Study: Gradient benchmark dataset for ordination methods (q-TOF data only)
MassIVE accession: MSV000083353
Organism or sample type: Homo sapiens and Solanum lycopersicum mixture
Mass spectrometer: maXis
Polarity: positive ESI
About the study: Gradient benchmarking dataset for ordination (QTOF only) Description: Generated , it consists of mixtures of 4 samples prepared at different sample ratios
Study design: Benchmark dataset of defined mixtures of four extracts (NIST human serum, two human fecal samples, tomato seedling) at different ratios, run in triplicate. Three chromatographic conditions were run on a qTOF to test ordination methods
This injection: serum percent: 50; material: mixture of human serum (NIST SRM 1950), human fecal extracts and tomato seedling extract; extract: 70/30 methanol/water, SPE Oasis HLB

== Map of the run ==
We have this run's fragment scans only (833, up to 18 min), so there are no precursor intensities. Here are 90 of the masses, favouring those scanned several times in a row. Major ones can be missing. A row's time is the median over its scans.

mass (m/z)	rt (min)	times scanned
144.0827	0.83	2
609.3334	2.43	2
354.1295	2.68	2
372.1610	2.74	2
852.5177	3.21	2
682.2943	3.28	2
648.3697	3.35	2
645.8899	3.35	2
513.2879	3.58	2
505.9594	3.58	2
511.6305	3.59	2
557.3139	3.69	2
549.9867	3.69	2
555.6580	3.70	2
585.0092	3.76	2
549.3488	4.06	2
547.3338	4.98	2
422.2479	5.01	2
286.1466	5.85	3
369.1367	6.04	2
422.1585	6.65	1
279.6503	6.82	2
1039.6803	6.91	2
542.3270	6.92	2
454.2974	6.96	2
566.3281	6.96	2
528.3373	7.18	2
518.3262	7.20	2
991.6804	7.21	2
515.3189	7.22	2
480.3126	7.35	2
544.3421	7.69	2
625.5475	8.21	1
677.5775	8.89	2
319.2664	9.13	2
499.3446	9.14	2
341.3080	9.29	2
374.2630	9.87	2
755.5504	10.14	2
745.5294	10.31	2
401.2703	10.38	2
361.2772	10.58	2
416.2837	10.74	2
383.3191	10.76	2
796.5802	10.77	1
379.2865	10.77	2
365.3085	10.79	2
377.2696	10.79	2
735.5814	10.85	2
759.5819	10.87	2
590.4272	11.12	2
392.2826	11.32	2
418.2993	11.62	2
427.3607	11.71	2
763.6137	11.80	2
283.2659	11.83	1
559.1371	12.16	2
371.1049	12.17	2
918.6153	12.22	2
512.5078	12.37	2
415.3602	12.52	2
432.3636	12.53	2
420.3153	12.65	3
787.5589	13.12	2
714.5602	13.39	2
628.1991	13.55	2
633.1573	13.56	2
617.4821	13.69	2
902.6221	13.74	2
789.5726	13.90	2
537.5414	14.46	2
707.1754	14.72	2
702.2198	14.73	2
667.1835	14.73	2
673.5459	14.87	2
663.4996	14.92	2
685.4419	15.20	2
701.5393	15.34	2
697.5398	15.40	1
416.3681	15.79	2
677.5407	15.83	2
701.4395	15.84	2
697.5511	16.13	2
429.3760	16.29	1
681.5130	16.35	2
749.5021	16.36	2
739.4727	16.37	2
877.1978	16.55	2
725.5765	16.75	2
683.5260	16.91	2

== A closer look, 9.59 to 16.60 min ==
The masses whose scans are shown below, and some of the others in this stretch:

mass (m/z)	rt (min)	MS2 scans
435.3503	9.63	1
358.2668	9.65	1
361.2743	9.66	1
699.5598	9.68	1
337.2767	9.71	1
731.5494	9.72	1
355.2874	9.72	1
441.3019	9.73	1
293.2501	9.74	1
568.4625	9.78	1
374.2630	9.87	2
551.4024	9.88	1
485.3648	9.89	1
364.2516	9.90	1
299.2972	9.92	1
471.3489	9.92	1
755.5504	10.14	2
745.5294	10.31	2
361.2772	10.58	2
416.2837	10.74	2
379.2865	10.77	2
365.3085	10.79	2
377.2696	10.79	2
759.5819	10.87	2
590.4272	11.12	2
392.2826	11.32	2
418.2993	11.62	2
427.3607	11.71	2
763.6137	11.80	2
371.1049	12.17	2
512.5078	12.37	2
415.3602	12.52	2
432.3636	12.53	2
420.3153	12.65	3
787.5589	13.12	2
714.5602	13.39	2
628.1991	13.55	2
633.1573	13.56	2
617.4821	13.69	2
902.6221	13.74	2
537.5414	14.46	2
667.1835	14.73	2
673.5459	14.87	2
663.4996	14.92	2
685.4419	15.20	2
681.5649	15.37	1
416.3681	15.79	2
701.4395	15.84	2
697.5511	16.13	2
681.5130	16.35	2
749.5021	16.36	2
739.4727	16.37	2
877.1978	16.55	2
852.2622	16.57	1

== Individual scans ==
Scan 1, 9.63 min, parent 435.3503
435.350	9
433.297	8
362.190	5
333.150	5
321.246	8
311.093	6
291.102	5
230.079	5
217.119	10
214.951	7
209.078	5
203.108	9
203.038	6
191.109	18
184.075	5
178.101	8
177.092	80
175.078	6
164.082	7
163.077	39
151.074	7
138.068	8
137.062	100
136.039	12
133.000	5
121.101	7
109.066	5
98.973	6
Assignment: Low-mass fragments fit 136.039 C7H6NO2+, 121.101 C9H13+. Formula: undetermined. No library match.

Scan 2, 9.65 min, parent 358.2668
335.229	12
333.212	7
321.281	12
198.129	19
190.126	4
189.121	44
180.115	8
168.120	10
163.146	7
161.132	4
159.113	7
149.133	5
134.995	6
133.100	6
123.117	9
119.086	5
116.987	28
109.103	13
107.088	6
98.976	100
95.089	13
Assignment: Low-mass fragments fit 123.117 C9H15+. Formula: undetermined. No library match.

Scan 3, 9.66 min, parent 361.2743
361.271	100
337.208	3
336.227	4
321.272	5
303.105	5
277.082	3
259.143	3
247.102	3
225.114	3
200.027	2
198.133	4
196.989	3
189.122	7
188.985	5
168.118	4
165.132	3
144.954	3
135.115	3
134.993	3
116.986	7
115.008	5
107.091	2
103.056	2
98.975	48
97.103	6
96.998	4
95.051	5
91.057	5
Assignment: The ion is C21H38NaO3+. This ion alone may not settle the call.

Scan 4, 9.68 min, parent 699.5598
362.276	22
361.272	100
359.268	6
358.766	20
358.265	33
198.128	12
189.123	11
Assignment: Ion formula probably C42H76NaO6+.
Peak formulas, by exact mass: 358.265 C27H34+• | 361.272 C21H38NaO3+

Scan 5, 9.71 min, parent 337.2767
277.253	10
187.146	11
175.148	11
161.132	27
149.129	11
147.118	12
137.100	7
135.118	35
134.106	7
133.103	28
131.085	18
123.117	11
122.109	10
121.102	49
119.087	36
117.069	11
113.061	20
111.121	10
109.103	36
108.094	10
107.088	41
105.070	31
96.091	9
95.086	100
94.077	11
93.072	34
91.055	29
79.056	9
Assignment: [M+H]+ of C21H36O3; best candidate, uncertain: Pregnanetriol, CC(O)C1(O)CCC2C3CCC4CC(O)CCC4(C)C3CCC21C.
Structure candidates for C21H36O3 [M+H]+, most likely first: Pregnanetriol, CC(O)C1(O)CCC2C3CCC4CC(O)CCC4(C)C3CCC21C (0.58) | COCC12CCC(O)CC1CCC1C3CCC(OC)C3(C)CCC12 (0.11) | CC(O)C1CCC2(O)C3CCC4CC(O)CCC4(C)C3CCC12C (0.04) | not listed (0.27)
Peak formulas, by exact mass: 91.055 C7H7+ | 95.086 C7H11+ | 105.070 C8H9+ | 113.061 C6H9O2+ | 121.102 C9H13+ | 123.117 C9H15+ | 131.085 C10H11+ | 135.118 C10H15+ | 147.118 C11H15+ | 161.132 C12H17+ | 175.148 C13H19+ | 277.253 C19H33O+

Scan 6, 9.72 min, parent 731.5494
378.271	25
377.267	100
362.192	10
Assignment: The ion is C42H76NaO8+. This scan alone may not settle the call.
Peak formulas, by exact mass: 377.267 C21H38NaO4+

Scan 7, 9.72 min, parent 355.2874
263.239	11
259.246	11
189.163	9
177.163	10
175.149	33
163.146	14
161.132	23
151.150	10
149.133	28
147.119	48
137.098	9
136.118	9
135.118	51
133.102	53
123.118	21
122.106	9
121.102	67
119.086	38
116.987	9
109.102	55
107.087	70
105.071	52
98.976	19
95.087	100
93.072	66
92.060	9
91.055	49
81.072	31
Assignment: The ion is C21H39O4+. This ion alone may not settle the call.

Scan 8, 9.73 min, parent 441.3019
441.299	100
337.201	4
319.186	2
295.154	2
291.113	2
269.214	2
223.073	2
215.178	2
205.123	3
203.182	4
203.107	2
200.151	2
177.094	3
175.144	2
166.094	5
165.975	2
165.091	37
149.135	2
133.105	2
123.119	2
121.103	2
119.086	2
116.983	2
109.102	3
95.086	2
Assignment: C26H42NaO4+; most likely C26H42O4 as [M+Na]+. No structure assigned. This scan alone may not settle the call.
Structure candidates for C26H42O4 [M+Na]+, most likely first: 11'-Carboxy-alpha-chromanol, Cc1c(C)c2c(c(C)c1O)CCC(C)(CCCC(C)CCCC(C)CCC(=O)O)O2 (0.28) | not listed (0.72)
Peak formulas, by exact mass: 95.086 C7H11+ | 109.102 C8H13+ | 119.086 C9H11+ | 165.091 C10H13O2+ | 203.107 C13H15O2+ | 205.123 C13H17O2+ | 441.299 precursor

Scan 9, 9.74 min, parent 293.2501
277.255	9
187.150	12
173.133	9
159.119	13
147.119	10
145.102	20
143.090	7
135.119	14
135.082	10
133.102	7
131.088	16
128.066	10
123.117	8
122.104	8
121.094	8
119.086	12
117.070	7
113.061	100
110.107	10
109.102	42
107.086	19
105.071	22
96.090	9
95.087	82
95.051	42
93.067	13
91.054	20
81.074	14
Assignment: Ion formula probably C19H33O2+. This spectrum alone may not be enough to confirm it.

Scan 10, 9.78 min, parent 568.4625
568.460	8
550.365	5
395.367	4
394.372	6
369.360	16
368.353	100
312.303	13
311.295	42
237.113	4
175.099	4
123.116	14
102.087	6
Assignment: C33H62NO6+; most likely C33H61NO6 as [M+H]+. No structure assigned.
Structure candidates for C33H61NO6 [M+H]+, most likely first: CCCCCCCCCCCCCCCCCC(=O)OCCN1C(C)(C)CC(OC(=O)CCC(=O)O)CC1(C)C (in silico) (0.21) | not listed (0.79)
Peak formulas, by exact mass: 123.116 C9H15+ | 237.113 C13H17O4+ | 311.295 C20H39O2+ | 368.353 C23H46NO2+ | 568.460 precursor

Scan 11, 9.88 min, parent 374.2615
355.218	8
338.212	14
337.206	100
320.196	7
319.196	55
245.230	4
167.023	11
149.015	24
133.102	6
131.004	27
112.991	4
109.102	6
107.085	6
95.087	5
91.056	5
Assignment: Low-mass fragments fit 133.102 C10H13+, 107.085 C8H11+. Formula: undetermined. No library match.

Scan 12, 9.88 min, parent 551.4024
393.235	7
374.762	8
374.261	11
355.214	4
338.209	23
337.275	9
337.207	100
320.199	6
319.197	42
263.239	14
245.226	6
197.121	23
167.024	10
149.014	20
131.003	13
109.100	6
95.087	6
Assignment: Ion formula probably C31H56N2O4P+. This ion alone may not settle the call.

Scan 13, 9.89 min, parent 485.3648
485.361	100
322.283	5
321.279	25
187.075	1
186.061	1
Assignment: C29H50NaO4+; most likely C29H50O4 as [M+Na]+. No structure assigned. This ion alone may not settle the call.
Peak formulas, by exact mass: 187.075 C12H11O2+ | 321.279 C21H37O2+ | 485.361 precursor

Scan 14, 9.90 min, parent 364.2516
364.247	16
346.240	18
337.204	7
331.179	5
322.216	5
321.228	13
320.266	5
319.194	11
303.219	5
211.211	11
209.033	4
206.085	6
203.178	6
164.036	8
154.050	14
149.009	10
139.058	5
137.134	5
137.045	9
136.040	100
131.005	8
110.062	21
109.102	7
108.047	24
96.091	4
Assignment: C21H34NO4+; most likely C21H33NO4 as [M+H]+. No structure assigned. This scan alone may not settle the call.
Peak formulas, by exact mass: 109.102 C8H13+ | 136.040 C7H6NO2+ | 154.050 C7H8NO3+ | 364.247 precursor

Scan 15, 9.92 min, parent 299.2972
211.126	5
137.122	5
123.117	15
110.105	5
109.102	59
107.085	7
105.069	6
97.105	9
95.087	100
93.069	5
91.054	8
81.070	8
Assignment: The ion is C19H39O2+. This ion alone may not settle the call. Much of the strong signal is not assigned to this ion.

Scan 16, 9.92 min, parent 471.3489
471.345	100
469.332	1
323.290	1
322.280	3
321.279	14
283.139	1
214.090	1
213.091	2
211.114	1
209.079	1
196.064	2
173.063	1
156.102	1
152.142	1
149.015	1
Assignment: Ion formula probably C28H48NaO4+. This ion alone may not settle the call.
Peak formulas, by exact mass: 209.079 C9H14NaO4+ | 321.279 C21H37O2+ | 471.345 precursor

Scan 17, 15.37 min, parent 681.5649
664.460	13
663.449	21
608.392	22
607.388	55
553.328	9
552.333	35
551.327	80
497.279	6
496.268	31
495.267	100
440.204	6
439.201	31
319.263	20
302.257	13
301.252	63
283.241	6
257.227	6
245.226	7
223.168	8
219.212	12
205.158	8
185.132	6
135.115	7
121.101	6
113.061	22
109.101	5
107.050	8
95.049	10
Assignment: Low-mass fragments fit 109.101 C8H13+, 107.050 C7H7O+, 95.049 C6H7O+. Formula: undetermined. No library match.

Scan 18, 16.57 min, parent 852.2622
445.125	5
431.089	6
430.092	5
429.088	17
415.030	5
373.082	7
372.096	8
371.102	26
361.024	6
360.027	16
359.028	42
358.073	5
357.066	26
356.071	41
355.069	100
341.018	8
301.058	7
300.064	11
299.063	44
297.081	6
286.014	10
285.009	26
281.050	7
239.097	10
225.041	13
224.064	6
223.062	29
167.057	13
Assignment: Reads as siloxane background ion.

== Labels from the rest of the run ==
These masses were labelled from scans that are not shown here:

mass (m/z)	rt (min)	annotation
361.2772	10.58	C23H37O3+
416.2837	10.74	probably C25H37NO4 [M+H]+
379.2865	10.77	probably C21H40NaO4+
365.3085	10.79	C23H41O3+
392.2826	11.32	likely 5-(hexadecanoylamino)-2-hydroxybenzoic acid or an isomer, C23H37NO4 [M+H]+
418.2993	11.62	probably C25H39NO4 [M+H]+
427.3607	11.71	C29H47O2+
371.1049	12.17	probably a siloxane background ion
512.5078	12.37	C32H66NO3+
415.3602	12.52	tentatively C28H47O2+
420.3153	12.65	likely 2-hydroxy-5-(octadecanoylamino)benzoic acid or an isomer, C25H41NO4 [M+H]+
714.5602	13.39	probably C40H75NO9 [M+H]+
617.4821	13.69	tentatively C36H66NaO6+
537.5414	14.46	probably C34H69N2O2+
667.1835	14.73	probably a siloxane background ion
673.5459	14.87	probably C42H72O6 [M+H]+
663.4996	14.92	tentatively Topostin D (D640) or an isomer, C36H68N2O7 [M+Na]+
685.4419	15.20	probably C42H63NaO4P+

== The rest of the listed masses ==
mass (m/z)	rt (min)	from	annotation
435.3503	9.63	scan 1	unknown
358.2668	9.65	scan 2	unknown
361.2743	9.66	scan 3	probably C21H38NaO3+
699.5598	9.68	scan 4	tentatively C42H76NaO6+
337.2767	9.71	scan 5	tentatively Pregnanetriol, C21H36O3 [M+H]+
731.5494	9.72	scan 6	probably C42H76NaO8+
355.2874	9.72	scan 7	probably C21H39O4+
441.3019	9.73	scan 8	probably C26H42O4 [M+Na]+
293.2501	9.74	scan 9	tentatively C19H33O2+
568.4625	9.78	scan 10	probably C33H61NO6 [M+H]+
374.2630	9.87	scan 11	unknown
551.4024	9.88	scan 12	tentatively C31H56N2O4P+
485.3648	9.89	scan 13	probably C29H50O4 [M+Na]+
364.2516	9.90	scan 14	probably C21H33NO4 [M+H]+
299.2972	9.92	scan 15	probably C19H39O2+ (the spectrum may be mixed)
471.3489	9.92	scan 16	tentatively C28H48NaO4+
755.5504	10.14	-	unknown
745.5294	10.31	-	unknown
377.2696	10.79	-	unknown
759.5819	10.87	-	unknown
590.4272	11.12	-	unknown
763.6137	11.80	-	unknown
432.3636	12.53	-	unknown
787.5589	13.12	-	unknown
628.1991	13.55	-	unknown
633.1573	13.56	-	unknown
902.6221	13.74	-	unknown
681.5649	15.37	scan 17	unknown
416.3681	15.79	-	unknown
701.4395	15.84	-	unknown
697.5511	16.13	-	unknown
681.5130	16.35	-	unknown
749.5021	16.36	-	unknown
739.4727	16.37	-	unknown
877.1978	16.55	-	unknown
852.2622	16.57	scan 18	probably a siloxane background ion